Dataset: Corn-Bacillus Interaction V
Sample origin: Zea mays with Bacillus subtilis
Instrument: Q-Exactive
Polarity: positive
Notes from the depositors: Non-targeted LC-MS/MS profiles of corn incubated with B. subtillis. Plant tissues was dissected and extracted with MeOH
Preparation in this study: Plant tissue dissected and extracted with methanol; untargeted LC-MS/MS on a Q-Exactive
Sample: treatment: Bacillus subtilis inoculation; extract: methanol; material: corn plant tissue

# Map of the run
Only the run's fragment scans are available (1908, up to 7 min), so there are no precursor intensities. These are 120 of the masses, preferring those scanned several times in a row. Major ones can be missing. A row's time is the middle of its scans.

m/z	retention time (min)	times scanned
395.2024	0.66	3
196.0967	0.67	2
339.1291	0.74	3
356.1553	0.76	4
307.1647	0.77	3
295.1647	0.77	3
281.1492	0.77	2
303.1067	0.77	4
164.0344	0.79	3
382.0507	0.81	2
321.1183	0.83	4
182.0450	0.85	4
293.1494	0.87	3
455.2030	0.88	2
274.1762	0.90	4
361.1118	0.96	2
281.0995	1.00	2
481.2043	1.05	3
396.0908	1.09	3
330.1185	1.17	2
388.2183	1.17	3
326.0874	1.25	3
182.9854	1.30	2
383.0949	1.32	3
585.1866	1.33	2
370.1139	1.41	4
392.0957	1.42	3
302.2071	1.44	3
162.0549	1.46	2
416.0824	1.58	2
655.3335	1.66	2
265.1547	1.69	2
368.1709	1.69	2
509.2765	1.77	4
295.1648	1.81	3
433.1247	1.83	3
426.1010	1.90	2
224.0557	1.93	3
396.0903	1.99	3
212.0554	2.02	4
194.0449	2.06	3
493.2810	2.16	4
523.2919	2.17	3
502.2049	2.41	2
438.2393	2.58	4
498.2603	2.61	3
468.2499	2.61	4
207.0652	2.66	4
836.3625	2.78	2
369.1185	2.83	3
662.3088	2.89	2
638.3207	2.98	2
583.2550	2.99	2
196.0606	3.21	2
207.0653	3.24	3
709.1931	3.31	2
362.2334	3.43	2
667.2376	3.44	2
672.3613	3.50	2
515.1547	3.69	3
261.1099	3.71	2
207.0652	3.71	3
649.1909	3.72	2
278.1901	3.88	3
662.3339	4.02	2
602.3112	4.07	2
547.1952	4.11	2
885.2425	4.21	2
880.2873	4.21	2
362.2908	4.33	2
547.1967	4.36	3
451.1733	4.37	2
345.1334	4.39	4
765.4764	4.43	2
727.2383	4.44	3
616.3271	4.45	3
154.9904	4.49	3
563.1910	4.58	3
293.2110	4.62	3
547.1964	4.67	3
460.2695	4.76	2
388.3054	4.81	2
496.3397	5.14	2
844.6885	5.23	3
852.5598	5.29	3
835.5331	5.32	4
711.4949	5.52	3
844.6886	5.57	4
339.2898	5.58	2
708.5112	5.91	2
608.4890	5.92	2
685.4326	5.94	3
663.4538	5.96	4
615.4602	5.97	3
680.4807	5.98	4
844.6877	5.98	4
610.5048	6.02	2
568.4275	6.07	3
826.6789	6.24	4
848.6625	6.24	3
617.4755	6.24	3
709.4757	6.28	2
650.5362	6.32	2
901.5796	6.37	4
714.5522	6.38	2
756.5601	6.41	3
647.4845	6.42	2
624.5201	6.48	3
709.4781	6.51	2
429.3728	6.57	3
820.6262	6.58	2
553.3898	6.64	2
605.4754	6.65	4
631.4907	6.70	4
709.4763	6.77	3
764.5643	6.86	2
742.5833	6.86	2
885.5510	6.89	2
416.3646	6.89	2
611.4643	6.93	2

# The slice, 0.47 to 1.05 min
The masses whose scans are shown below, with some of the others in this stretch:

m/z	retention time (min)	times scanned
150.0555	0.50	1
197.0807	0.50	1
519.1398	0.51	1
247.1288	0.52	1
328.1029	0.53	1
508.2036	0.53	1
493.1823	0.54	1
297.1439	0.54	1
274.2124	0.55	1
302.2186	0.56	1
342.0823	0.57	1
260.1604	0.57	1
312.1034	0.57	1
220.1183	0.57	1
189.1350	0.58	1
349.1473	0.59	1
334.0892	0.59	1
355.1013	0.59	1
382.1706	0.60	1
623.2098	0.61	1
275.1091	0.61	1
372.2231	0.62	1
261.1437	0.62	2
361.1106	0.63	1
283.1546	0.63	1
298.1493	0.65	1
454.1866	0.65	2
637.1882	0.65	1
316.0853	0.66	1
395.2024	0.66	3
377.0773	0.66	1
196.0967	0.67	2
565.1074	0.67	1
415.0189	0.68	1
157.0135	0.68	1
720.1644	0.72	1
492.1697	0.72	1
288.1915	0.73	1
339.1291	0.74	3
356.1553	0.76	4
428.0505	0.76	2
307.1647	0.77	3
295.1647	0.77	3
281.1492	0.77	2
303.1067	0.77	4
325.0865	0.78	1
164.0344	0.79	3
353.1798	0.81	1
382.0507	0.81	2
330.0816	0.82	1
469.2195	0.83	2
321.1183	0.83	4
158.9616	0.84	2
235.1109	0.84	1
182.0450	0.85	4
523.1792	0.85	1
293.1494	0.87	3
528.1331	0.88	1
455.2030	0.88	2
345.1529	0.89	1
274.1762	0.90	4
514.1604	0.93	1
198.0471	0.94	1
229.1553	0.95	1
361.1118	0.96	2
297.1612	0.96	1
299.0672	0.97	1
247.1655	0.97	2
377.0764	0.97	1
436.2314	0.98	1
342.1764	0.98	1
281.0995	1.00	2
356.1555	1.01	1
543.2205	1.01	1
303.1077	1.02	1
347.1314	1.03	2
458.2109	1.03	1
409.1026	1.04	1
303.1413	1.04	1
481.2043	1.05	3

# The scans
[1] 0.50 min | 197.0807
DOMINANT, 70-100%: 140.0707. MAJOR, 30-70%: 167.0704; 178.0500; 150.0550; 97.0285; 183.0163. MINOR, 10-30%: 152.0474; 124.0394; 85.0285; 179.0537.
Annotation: Best ion formula, uncertain: C10H13O4+. Much of the strong signal is not assigned to this ion.

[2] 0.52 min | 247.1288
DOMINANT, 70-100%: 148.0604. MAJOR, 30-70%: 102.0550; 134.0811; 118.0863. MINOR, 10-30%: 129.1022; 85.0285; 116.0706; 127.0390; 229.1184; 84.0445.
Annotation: Likely formula C10H18N2O5 ([M+H]+, ion C10H19N2O5+). Confidence 0.98. Likely class: Carboxylic acids and derivatives.
Annotated peaks: 84.0445 = C4H6NO+ loss of C6H13NO4; 85.0285 = C4H5O2+ loss of C6H14N2O3; 102.0550 = C4H8NO2+ loss of C6H11NO3; 116.0706 = C5H10NO2+ loss of C5H9NO3; 118.0863 = C5H12NO2+ loss of C5H7NO3; 127.0390 = C6H7O3+ loss of C4H12N2O2; 129.1022 = C6H13N2O+ loss of C4H6O4; 134.0811 = C5H12NO3+ loss of C5H7NO2; 148.0604 = C5H10NO4+ loss of C5H9NO; 229.1184 = C10H17N2O4+ loss of H2O

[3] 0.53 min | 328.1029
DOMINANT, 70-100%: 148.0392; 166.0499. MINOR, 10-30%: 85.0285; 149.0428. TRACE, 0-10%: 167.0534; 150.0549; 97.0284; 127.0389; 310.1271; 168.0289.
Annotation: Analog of 3-[4-[(2S,3R,4S,5S,6R)-3,4,5-trihydroxy-6-(hydroxymethyl)oxan-2-yl]oxyphenyl]prop-2-enoic acid (O=C(O)C=Cc1ccc(OC2OC(CO)C(O)C(O)C2O)cc1); mass difference +0.9952, +N -CH. (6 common, 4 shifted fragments) Formula C14H17NO8, [M+H]+. The formula is firmer than the structure.
Annotated peaks: 85.0285 = C4H5O2+; 97.0284 = C5H5O2+; 127.0389 = C6H7O3+; 148.0392 = C8H6NO2+ loss of C6H12O6; 166.0499 = C8H8NO3+ loss of C6H10O5

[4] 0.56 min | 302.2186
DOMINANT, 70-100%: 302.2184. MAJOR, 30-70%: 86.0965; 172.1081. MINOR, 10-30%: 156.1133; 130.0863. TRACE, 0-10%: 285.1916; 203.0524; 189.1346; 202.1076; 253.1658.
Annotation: Likely formula C13H27N5O3 ([M+H]+, ion C13H28N5O3+). Confidence 0.99. Likely class: Carboxylic acids and derivatives.
Annotated peaks: 86.0965 = C5H12N+; 130.0863 = C6H12NO2+ loss of C7H16N4O; 156.1133 = C7H14N3O+ loss of C6H14N2O2; 172.1081 = C7H14N3O2+ loss of C6H14N2O; 189.1346 = C7H17N4O2+ loss of C6H11NO; 253.1658 = C12H21N4O2+; 285.1916 = C13H25N4O3+ loss of NH3; 302.2184 = C13H28N5O3+ (precursor)

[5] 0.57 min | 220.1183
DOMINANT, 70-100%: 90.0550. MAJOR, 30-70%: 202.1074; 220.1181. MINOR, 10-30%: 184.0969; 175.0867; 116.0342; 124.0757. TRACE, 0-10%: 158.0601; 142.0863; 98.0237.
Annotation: Formula C9H17NO5, ion [M+H]+. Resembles pantothenic acid (CC(C)(CO)C(O)C(=O)NCCC(=O)O) but not peak for peak; possibly an isomer. Compound class: Organooxygen compounds.
Annotated peaks: 90.0550 = C3H8NO2+ loss of C6H10O3; 98.0237 = C4H4NO2+; 116.0342 = C4H6NO3+ loss of C5H12O2; 124.0757 = C7H10NO+; 142.0863 = C7H12NO2+ loss of C2H6O3; 184.0969 = C9H14NO3+ loss of 2 H2O; 202.1074 = C9H16NO4+ loss of H2O; 220.1181 = C9H18NO5+ (precursor)

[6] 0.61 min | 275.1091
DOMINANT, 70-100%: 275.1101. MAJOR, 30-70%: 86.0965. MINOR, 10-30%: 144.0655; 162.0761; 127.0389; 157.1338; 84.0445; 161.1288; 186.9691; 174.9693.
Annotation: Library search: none. Formula: undetermined.

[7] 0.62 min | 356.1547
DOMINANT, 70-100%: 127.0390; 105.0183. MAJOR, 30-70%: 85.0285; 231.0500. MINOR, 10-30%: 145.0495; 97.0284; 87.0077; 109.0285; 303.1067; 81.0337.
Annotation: Likely formula C13H22O10 ([M+NH4]+, ion C13H26NO10+). Confidence 0.99.
Annotated peaks: 81.0337 = C5H5O+; 85.0285 = C4H5O2+; 87.0077 = C3H3O3+; 97.0284 = C5H5O2+; 105.0183 = C3H5O4+; 109.0285 = C6H5O2+; 127.0390 = C6H7O3+; 145.0495 = C6H9O4+; 303.1067 = C13H19O8+ loss of 2 H2O + NH3

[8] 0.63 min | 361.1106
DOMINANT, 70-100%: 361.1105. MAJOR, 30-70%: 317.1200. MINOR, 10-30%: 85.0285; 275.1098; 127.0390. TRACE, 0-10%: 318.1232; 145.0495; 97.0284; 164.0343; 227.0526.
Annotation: Likely formula C13H22O10 ([M+Na]+, ion C13H22NaO10+). Confidence 0.93.
Annotated peaks: 85.0285 = C4H5O2+; 97.0284 = C5H5O2+; 127.0390 = C6H7O3+; 145.0495 = C6H9O4+; 227.0526 = C8H12NaO6+ loss of C5H10O4; 275.1098 = C10H20NaO7+ loss of C3H2O3; 317.1200 = C12H22NaO8+ loss of CO2; 361.1105 = C13H22NaO10+ (precursor)

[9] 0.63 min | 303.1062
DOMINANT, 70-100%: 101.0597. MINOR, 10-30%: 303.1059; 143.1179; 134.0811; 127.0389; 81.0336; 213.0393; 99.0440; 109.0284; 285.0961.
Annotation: Appears at about the same time as scan 7, and the two masses fit one molecule, C13H22O10, as [M+NH4]+ there and [M+H-2H2O]+ here. The ion is then C13H19O8+.
Annotated peaks: 81.0336 = C5H5O+; 99.0440 = C5H7O2+; 101.0597 = C5H9O2+; 109.0284 = C6H5O2+ loss of C7H14O6; 127.0389 = C6H7O3+ loss of C7H12O5; 213.0393 = C9H9O6+ loss of C4H10O2; 285.0961 = C13H17O7+ loss of H2O; 303.1059 = C13H19O8+ (precursor)

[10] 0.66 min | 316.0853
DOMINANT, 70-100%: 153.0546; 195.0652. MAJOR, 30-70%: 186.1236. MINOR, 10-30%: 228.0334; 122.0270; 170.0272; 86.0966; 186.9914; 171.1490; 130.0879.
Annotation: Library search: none. Formula: undetermined. Precursor loses C6H10O4 to 170.0272. Low-mass fragments fit 86.0966 C5H12N+.

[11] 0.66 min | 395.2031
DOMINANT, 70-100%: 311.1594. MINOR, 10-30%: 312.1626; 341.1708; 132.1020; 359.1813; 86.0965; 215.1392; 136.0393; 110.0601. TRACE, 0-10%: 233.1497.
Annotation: Likely formula C16H30N2O9 ([M+H]+, ion C16H31N2O9+). Confidence 0.88. Likely class: Carboxylic acids and derivatives.
Annotated peaks: 86.0965 = C5H12N+; 110.0601 = C6H8NO+; 132.1020 = C6H14NO2+; 136.0393 = C7H6NO2+; 215.1392 = C10H19N2O3+ loss of C6H12O6; 233.1497 = C10H21N2O4+ loss of C6H10O5; 311.1594 = C15H23N2O5+; 341.1708 = C16H25N2O6+ loss of 3 H2O; 359.1813 = C16H27N2O7+ loss of 2 H2O

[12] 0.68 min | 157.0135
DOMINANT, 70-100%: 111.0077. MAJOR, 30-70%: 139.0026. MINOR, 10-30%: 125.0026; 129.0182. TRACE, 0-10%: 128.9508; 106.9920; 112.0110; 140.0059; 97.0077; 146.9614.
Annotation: Ion formula C6H5O5+; adduct and structure open. Confidence 1.00.
Annotated peaks: 111.0077 = C5H3O3+ loss of CH2O2; 129.0182 = C5H5O4+ loss of CO

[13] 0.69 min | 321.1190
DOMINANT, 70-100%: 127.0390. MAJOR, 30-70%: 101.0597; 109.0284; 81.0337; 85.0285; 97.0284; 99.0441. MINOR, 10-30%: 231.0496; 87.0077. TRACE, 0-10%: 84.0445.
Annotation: Comes out with scan 7, and together they fit one molecule, C13H22O10, as [M+NH4]+ there and [M+H-H2O]+ here. The ion is then C13H21O9+.
Annotated peaks: 81.0337 = C5H5O+; 85.0285 = C4H5O2+; 87.0077 = C3H3O3+; 97.0284 = C5H5O2+; 99.0441 = C5H7O2+; 101.0597 = C5H9O2+; 109.0284 = C6H5O2+; 127.0390 = C6H7O3+ loss of C7H14O6; 231.0496 = C9H11O7+ loss of C4H10O2

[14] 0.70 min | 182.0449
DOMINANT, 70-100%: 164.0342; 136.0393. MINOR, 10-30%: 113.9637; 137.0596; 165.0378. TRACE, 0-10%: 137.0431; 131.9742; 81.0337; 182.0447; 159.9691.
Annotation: [M+H]+ of C8H7NO4; probably DIBOA, O=C1C(O)Oc2ccccc2N1O or a near isomer. Confidence 0.76.
Annotated peaks: 81.0337 = C5H5O+ loss of C3H3NO3; 136.0393 = C7H6NO2+ loss of CH2O2; 164.0342 = C8H6NO3+ loss of H2O; 182.0447 = C8H8NO4+ (precursor)
Ranked candidates for C8H7NO4 [M+H]+: DIBOA, O=C1C(O)Oc2ccccc2N1O, p=47%; O=C1Nc2ccc(O)cc2OC1O, p=4%; not listed, p=49%

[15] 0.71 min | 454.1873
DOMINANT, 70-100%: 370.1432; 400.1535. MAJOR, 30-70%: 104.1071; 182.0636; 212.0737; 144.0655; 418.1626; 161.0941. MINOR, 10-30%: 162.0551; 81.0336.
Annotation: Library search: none. Formula: undetermined. Low-mass fragments fit 144.0655 C6H10NO3+, 104.1071 C5H14NO+, 81.0336 C5H5O+.

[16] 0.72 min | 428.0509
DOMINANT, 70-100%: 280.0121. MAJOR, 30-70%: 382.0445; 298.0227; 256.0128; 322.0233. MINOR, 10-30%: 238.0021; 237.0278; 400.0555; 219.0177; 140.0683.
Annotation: Likely metal adduct ion. Confidence 0.63.

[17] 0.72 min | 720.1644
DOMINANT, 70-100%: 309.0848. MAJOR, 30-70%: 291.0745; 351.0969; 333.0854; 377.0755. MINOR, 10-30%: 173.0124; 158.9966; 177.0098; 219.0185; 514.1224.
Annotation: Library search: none. Candidate ion formulas, none certain: C25H40NO19P2+, score 0.09.

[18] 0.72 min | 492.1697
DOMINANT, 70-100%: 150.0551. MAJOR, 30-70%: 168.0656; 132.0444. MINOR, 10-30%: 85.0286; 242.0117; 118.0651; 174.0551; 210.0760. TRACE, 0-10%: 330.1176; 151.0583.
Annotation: Likely formula C20H29NO13 ([M+H]+, ion C20H30NO13+). Confidence 0.94.
Annotated peaks: 85.0286 = C4H5O2+; 118.0651 = C8H8N+; 132.0444 = C8H6NO+; 150.0551 = C8H8NO2+; 168.0656 = C8H10NO3+; 174.0551 = C10H8NO2+; 210.0760 = C10H12NO4+; 330.1176 = C14H20NO8+ loss of C6H10O5

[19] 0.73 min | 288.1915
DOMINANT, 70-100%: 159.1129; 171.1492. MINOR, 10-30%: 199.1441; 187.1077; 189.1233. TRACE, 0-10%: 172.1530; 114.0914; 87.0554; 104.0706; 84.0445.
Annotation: Likely formula C13H25N3O4 ([M+H]+, ion C13H26N3O4+). Confidence 0.97.
Annotated peaks: 84.0445 = C4H6NO+; 87.0554 = C3H7N2O+; 104.0706 = C4H10NO2+ loss of C9H16N2O2; 114.0914 = C6H12NO+ loss of C7H14N2O3; 159.1129 = C7H15N2O2+ loss of C6H11NO2; 171.1492 = C9H19N2O+ loss of C4H7NO3; 187.1077 = C8H15N2O3+ loss of C5H11NO; 189.1233 = C8H17N2O3+ loss of C5H9NO; 199.1441 = C10H19N2O2+ loss of C3H7NO2

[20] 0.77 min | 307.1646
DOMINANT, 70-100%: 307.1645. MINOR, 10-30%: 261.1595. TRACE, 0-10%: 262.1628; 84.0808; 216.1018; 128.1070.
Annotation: Best ion formula, uncertain: C16H23N2O4+. This scan alone may not settle the call. Confidence 0.80.
Annotated peaks: 84.0808 = C5H10N+; 128.1070 = C7H14NO+ loss of C9H9NO3; 216.1018 = C13H14NO2+ loss of C3H9NO2; 261.1595 = C15H21N2O2+ loss of CH2O2; 307.1645 = C16H23N2O4+ (precursor)

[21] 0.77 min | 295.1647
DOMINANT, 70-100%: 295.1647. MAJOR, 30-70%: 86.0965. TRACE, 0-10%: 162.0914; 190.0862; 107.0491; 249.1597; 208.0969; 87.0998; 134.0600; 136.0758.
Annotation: Best ion formula, uncertain: C15H23N2O4+. Confidence 0.64. Likely class: Carboxylic acids and derivatives.
Annotated peaks: 86.0965 = C5H12N+; 107.0491 = C7H7O+ loss of C8H16N2O3; 134.0600 = C8H8NO+ loss of C7H15NO3; 136.0758 = C8H10NO+ loss of C7H13NO3; 162.0914 = C10H12NO+ loss of C5H11NO3; 190.0862 = C11H12NO2+ loss of C4H11NO2; 208.0969 = C11H14NO3+ loss of C4H9NO; 249.1597 = C14H21N2O2+ loss of CH2O2; 295.1647 = C15H23N2O4+ (precursor)
Ranked candidates for C15H22N2O4 [M+H]+: H-Leu-Tyr-OH, CC(C)CC(N)C(=O)NC(Cc1ccc(O)cc1)C(=O)O, p=15%; Ile-Tyr, CCC(C)C(N)C(=O)NC(Cc1ccc(O)cc1)C(=O)O, p=5%; not listed, p=80%

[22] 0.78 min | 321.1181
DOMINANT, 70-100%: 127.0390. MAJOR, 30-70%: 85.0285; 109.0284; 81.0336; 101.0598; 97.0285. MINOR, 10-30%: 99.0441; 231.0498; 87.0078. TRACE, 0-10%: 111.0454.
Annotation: Elutes with scan 7, and together they fit one molecule, C13H22O10, as [M+NH4]+ there and [M+H-H2O]+ here. So this ion is probably C13H21O9+.
Annotated peaks: 81.0336 = C5H5O+; 85.0285 = C4H5O2+; 87.0078 = C3H3O3+; 97.0285 = C5H5O2+; 99.0441 = C5H7O2+; 101.0598 = C5H9O2+; 109.0284 = C6H5O2+; 127.0390 = C6H7O3+ loss of C7H14O6; 231.0498 = C9H11O7+ loss of C4H10O2

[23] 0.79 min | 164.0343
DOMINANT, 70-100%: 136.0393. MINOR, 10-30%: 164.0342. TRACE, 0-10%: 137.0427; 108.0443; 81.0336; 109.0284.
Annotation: Appears at about the same time as scan 14, and together they fit one molecule, C8H7NO4, as [M+H]+ there and [M+H-H2O]+ here. So this ion is probably C8H6NO3+.
Annotated peaks: 136.0393 = C7H6NO2+ loss of CO; 164.0342 = C8H6NO3+ (precursor)
Ranked candidates for C8H5NO3 [M+H]+: 6-hydroxy-1,3-benzoxazole-2-carbaldehyde, O=Cc1nc2ccc(O)cc2o1, p=24%; 5-hydroxy-1,3-benzoxazole-2-carbaldehyde, O=Cc1nc2cc(O)ccc2o1, p=12%; not listed, p=64%

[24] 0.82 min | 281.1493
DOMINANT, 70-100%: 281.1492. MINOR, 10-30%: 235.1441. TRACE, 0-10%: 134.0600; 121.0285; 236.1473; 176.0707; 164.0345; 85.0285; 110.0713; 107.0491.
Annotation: Best ion formula, uncertain: C14H21N2O4+. Confidence 0.90. Likely class: Carboxylic acids and derivatives.
Annotated peaks: 85.0285 = C4H5O2+ loss of C10H16N2O2; 107.0491 = C7H7O+ loss of C7H14N2O3; 121.0285 = C7H5O2+ loss of C7H16N2O2; 134.0600 = C8H8NO+ loss of C6H13NO3; 164.0345 = C8H6NO3+ loss of C6H15NO; 176.0707 = C10H10NO2+ loss of C4H11NO2; 235.1441 = C13H19N2O2+ loss of CH2O2; 281.1492 = C14H21N2O4+ (precursor)
Ranked candidates for C14H20N2O4 [M+H]+: CCC(C)C(N=Cc1c(CO)cnc(C)c1O)C(=O)O, p=17%; Val-Tyr, CC(C)C(N)C(=O)NC(Cc1ccc(O)cc1)C(=O)O, p=3%; not listed, p=80%

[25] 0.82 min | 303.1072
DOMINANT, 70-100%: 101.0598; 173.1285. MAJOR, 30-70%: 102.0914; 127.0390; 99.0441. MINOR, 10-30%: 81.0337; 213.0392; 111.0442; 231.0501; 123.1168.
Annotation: This mass peaks at the same time as that of scan 7, and together they fit one molecule, C13H22O10, as [M+NH4]+ there and [M+H-2H2O]+ here. Without that clue: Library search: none. Formula: undetermined. Low-mass fragments fit 127.0390 C6H7O3+, 111.0442 C6H7O2+, 102.0914 C5H12NO+, 101.0598 C5H9O2+, 99.0441 C5H7O2+, 81.0337 C5H5O+.

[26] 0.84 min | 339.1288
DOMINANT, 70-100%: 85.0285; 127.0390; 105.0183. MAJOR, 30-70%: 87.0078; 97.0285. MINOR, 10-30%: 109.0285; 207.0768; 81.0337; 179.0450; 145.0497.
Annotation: This mass peaks at the same time as that of scan 7, and together they fit one molecule, C13H22O10, as [M+NH4]+ there and [M+H]+ here. That would make the ion C13H23O10+.
Annotated peaks: 81.0337 = C5H5O+; 85.0285 = C4H5O2+; 87.0078 = C3H3O3+; 97.0285 = C5H5O2+; 105.0183 = C3H5O4+; 109.0285 = C6H5O2+; 127.0390 = C6H7O3+; 145.0497 = C6H9O4+ loss of C7H14O6

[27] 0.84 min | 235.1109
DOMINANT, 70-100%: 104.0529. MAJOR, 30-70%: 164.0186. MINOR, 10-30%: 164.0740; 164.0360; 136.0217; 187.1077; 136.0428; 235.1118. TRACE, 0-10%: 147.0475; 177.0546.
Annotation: Likely formula C9H18N2O3S ([M+H]+, ion C9H19N2O3S+). Confidence 0.98. Likely class: Carboxylic acids and derivatives.
Annotated peaks: 104.0529 = C4H10NS+ loss of C5H9NO3; 136.0217 = C7H6NS+; 136.0428 = C4H10NO2S+ loss of C5H9NO; 147.0475 = C6H11O2S+ loss of C3H8N2O; 164.0740 = C6H14NO2S+ loss of C3H5NO; 187.1077 = C8H15N2O3+ loss of CH4S; 235.1118 = C9H19N2O3S+ (precursor)

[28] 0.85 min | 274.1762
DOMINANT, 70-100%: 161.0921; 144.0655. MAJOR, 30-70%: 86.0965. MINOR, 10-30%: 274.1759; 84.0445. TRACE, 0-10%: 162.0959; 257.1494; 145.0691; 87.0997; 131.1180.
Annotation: Likely formula C12H23N3O4 ([M+H]+, ion C12H24N3O4+). Confidence 0.99. Likely class: Carboxylic acids and derivatives.
Annotated peaks: 84.0445 = C4H6NO+ loss of C8H18N2O3; 86.0965 = C5H12N+ loss of C7H12N2O4; 131.1180 = C6H15N2O+ loss of C6H9NO3; 144.0655 = C6H10NO3+ loss of C6H14N2O; 161.0921 = C6H13N2O3+ loss of C6H11NO; 257.1494 = C12H21N2O4+ loss of NH3; 274.1759 = C12H24N3O4+ (precursor)
Ranked candidates for C12H23N3O4 [M+H]+: COC(=O)C(CCC(N)=O)NC(=O)C(N)CC(C)C (in silico), p=13%; CCC(C)C(N)C(=O)NC(CCC(N)=O)C(=O)OC (in silico), p=5%; not listed, p=82%

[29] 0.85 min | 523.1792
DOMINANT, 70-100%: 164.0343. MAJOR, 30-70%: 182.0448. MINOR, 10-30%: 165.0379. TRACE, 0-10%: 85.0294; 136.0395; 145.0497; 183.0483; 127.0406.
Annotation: DIBOA + O-Hex-Hex, O=C1C(OC2OC(CO)C(OC3OC(CO)C(O)C(O)C3O)C(O)C2O)Oc2ccccc2N1O or a close isomer (C20H27NO14, [M+NH4]+). Confidence 0.90. Likely class: Benzoxazines.
Annotated peaks: 85.0294 = C4H5O2+; 136.0395 = C7H6NO2+; 145.0497 = C6H9O4+; 164.0343 = C8H6NO3+; 182.0448 = C8H8NO4+
Ranked candidates for C20H27NO14 [M+NH4]+: DIBOA + O-Hex-Hex, O=C1C(OC2OC(CO)C(OC3OC(CO)C(O)C(O)C3O)C(O)C2O)Oc2ccccc2N1O, p=37%; O=C1C(OC2OC(COC3OC(CO)C(O)C(O)C3O)C(O)C(O)C2O)Oc2ccccc2N1O (in silico), p=3%; not listed, p=60%

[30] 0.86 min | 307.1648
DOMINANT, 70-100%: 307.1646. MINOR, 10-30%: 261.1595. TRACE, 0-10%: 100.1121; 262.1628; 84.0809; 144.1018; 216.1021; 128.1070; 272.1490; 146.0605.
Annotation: Best ion formula, uncertain: C16H23N2O4+. This scan alone may not settle the call. Confidence 0.81.
Annotated peaks: 84.0809 = C5H10N+; 100.1121 = C6H14N+; 128.1070 = C7H14NO+ loss of C9H9NO3; 144.1018 = C7H14NO2+ loss of C9H9NO2; 146.0605 = C9H8NO+ loss of C7H15NO3; 216.1021 = C13H14NO2+ loss of C3H9NO2; 261.1595 = C15H21N2O2+ loss of CH2O2; 307.1646 = C16H23N2O4+ (precursor)

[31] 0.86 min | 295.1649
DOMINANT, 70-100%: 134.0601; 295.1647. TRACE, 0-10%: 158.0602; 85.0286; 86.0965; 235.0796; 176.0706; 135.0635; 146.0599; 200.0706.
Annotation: Likely formula C15H22N2O4 ([M+H]+, ion C15H23N2O4+). This scan alone may not settle the call. Confidence 0.77.
Annotated peaks: 85.0286 = C4H5O2+; 86.0965 = C5H12N+; 134.0601 = C8H8NO+ loss of C7H15NO3; 146.0599 = C9H8NO+ loss of C6H15NO3; 158.0602 = C10H8NO+; 176.0706 = C10H10NO2+ loss of C5H13NO2; 200.0706 = C12H10NO2+; 295.1647 = C15H23N2O4+ (precursor)

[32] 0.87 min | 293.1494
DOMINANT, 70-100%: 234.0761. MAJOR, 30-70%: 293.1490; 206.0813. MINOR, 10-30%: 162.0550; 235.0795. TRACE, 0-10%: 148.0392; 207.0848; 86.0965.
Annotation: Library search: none. Candidate ion formulas, none certain: C15H21N2O4+, score 0.39. Precursor loses C3H9N to 234.0761.

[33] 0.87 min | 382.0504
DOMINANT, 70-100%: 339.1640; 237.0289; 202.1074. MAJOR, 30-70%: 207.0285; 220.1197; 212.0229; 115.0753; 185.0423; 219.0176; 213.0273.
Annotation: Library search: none. Formula: undetermined.

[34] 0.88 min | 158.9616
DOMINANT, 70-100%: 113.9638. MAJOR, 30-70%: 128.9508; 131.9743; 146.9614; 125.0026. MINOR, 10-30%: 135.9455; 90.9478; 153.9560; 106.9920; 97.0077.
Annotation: Likely salt cluster ion. Confidence 0.80.

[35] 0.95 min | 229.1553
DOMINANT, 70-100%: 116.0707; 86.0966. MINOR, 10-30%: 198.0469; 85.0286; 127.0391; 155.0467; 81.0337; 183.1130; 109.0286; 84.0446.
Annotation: Likely formula C11H20N2O3 ([M+H]+, ion C11H21N2O3+). Confidence 0.96. Likely class: Carboxylic acids and derivatives.
Annotated peaks: 81.0337 = C5H5O+ loss of C6H16N2O2; 84.0446 = C4H6NO+ loss of C7H15NO2; 85.0286 = C4H5O2+ loss of C7H16N2O; 86.0966 = C5H12N+ loss of C6H9NO3; 109.0286 = C6H5O2+; 116.0707 = C5H10NO2+ loss of C6H11NO; 127.0391 = C6H7O3+ loss of C5H14N2; 183.1130 = C9H15N2O2+ loss of C2H6O
Ranked candidates for C11H20N2O3 [M+H]+: Leucylproline, CC(C)CC(N)C(=O)N1CCCC1C(=O)O, p=7%; H-Ile-Pro-OH, CCC(C)C(N)C(=O)N1CCCC1C(=O)O, p=4%; not listed, p=89%

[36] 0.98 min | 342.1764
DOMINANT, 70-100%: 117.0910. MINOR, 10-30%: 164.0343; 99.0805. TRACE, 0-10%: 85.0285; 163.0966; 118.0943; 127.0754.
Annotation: Likely formula C13H24O9 ([M+NH4]+, ion C13H28NO9+). Confidence 0.97. Likely class: Fatty Acyls.
Annotated peaks: 85.0285 = C4H5O2+; 99.0805 = C6H11O+; 117.0910 = C6H13O2+; 163.0966 = C7H15O4+ loss of C6H13NO5; 164.0343 = C8H6NO3+

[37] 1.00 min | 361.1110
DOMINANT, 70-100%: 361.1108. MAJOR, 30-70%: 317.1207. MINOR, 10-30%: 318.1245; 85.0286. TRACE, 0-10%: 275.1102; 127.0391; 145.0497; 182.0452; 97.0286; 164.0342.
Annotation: Likely formula C13H22O10 ([M+Na]+, ion C13H22NaO10+). Confidence 0.94.
Annotated peaks: 85.0286 = C4H5O2+; 97.0286 = C5H5O2+; 127.0391 = C6H7O3+; 145.0497 = C6H9O4+; 275.1102 = C10H20NaO7+ loss of C3H2O3; 317.1207 = C12H22NaO8+ loss of CO2; 361.1108 = C13H22NaO10+ (precursor)

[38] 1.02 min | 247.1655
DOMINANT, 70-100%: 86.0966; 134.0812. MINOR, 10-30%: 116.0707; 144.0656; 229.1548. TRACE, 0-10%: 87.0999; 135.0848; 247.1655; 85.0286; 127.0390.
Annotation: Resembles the [M+H]+ spectrum of Leu-Glu (CC(C)CC(N)C(=O)NC(CCC(=O)O)C(=O)O, m/z 261.1445); the precursor differs by +H2 -O. 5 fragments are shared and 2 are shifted. That gives C11H22N2O4 ([M+H]+). The formula is firmer than the structure.
Annotated peaks: 85.0286 = C4H5O2+ loss of C7H18N2O2; 86.0966 = C5H12N+ loss of C6H11NO4; 116.0707 = C5H10NO2+ loss of C6H13NO2; 134.0812 = C5H12NO3+ loss of C6H11NO; 229.1548 = C11H21N2O3+ loss of H2O; 247.1655 = C11H23N2O4+ (precursor)

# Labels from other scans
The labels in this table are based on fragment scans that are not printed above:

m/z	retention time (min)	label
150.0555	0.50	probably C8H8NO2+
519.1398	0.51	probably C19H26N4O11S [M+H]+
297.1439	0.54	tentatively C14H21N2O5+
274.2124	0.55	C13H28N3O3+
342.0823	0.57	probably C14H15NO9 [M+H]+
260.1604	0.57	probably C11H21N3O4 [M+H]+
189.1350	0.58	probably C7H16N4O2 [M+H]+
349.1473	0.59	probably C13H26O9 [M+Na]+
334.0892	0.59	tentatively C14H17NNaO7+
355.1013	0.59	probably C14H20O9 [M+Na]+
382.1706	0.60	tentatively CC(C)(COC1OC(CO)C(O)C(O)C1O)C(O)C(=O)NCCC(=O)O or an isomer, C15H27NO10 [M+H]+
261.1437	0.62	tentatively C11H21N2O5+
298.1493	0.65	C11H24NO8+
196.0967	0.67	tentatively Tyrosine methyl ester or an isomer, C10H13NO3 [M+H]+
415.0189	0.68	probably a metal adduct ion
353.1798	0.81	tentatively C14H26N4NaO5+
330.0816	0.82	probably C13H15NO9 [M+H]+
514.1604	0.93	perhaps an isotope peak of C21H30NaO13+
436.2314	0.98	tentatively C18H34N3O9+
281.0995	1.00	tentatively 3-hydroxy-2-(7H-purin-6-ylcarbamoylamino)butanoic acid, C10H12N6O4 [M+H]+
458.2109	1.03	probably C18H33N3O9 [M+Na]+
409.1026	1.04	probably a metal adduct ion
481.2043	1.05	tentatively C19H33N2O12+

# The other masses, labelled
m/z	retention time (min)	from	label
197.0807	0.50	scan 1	tentatively C10H13O4+ (the spectrum may be mixed)
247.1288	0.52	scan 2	probably C10H18N2O5 [M+H]+
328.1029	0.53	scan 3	probably C14H17NO8 [M+H]+
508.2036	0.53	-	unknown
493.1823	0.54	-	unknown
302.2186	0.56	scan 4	probably C13H27N5O3 [M+H]+
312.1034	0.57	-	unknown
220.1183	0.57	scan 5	tentatively pantothenic acid or an isomer, C9H17NO5 [M+H]+
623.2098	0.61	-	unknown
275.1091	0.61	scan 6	unknown
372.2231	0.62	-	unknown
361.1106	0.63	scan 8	probably C13H22O10 [M+Na]+
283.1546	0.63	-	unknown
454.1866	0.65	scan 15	unknown
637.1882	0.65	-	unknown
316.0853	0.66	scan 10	unknown
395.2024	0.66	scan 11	probably C16H30N2O9 [M+H]+
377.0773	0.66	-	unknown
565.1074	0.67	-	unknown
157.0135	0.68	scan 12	C6H5O5+
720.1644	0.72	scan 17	unknown
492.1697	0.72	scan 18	probably C20H29NO13 [M+H]+
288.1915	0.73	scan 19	probably C13H25N3O4 [M+H]+
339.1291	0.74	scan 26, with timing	probably C13H22O10 [M+H]+, though it may just be [M+2Na-H]+ of the molecule that gives 295.1647 (C15H22N2O4)
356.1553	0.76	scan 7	probably C13H22O10 [M+NH4]+
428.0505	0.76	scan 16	probably a metal adduct ion
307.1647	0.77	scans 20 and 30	tentatively C16H23N2O4+
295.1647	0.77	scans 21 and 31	probably C15H22N2O4 [M+H]+
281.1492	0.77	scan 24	tentatively C14H21N2O4+
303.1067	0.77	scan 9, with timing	probably [M+H-H2O]+ of the molecule that gives 321.1183 (C13H20O9)
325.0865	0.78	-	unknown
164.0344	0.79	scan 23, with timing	probably [M+H-H2O]+ of the molecule that gives 182.0450 (likely DIBOA or an isomer)
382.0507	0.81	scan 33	unknown
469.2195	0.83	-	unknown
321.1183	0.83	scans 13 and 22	probably C13H20O9 [M+H]+
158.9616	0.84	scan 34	probably a salt cluster ion
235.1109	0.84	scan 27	probably C9H18N2O3S [M+H]+
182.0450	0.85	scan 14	likely DIBOA or an isomer, C8H7NO4 [M+H]+
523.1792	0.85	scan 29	DIBOA + O-Hex-Hex or an isomer, C20H27NO14 [M+NH4]+
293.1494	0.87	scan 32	unknown
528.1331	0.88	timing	probably [M+Na]+ of the molecule that gives 523.1792 (DIBOA + O-Hex-Hex or an isomer)
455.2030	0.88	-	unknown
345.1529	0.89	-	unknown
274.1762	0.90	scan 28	probably C12H23N3O4 [M+H]+
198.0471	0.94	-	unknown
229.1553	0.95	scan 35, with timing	probably [M+H-H2O]+ of the molecule that gives 247.1655 (C11H22N2O4)
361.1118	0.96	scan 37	probably C13H22O10 [M+Na]+
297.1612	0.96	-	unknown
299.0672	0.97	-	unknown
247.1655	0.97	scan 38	probably C11H22N2O4 [M+H]+
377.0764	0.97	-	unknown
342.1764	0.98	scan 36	probably C13H24O9 [M+NH4]+
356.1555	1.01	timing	probably [M+NH4]+ of the molecule that gives 361.1118 (C13H22O10)
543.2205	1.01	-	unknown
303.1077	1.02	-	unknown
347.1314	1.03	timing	probably [M+Na]+ of the molecule that gives 342.1764 (C13H24O9)
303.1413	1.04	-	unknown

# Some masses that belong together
- At 0.83 min, 2 masses probably come from one molecule, C13H20O9: 321.1183 [M+H]+ and 303.1067 [M+H-H2O]+.
- At 0.85 min, 2 masses probably come from one molecule, likely DIBOA or an isomer (C8H7NO4): 182.0450 [M+H]+ and 164.0344 [M+H-H2O]+.
- At 0.85 min, 2 masses probably come from one molecule, DIBOA + O-Hex-Hex or an isomer (C20H27NO14): 523.1792 [M+NH4]+ and 528.1331 [M+Na]+.
- At 0.96 min, 2 masses probably come from one molecule, C13H22O10: 361.1118 [M+Na]+ and 356.1555 [M+NH4]+.
- At 0.97 min, 2 masses probably come from one molecule, C11H22N2O4: 247.1655 [M+H]+ and 229.1553 [M+H-H2O]+.
- At 0.98 min, 2 masses probably come from one molecule, C13H24O9: 342.1764 [M+NH4]+ and 347.1314 [M+Na]+.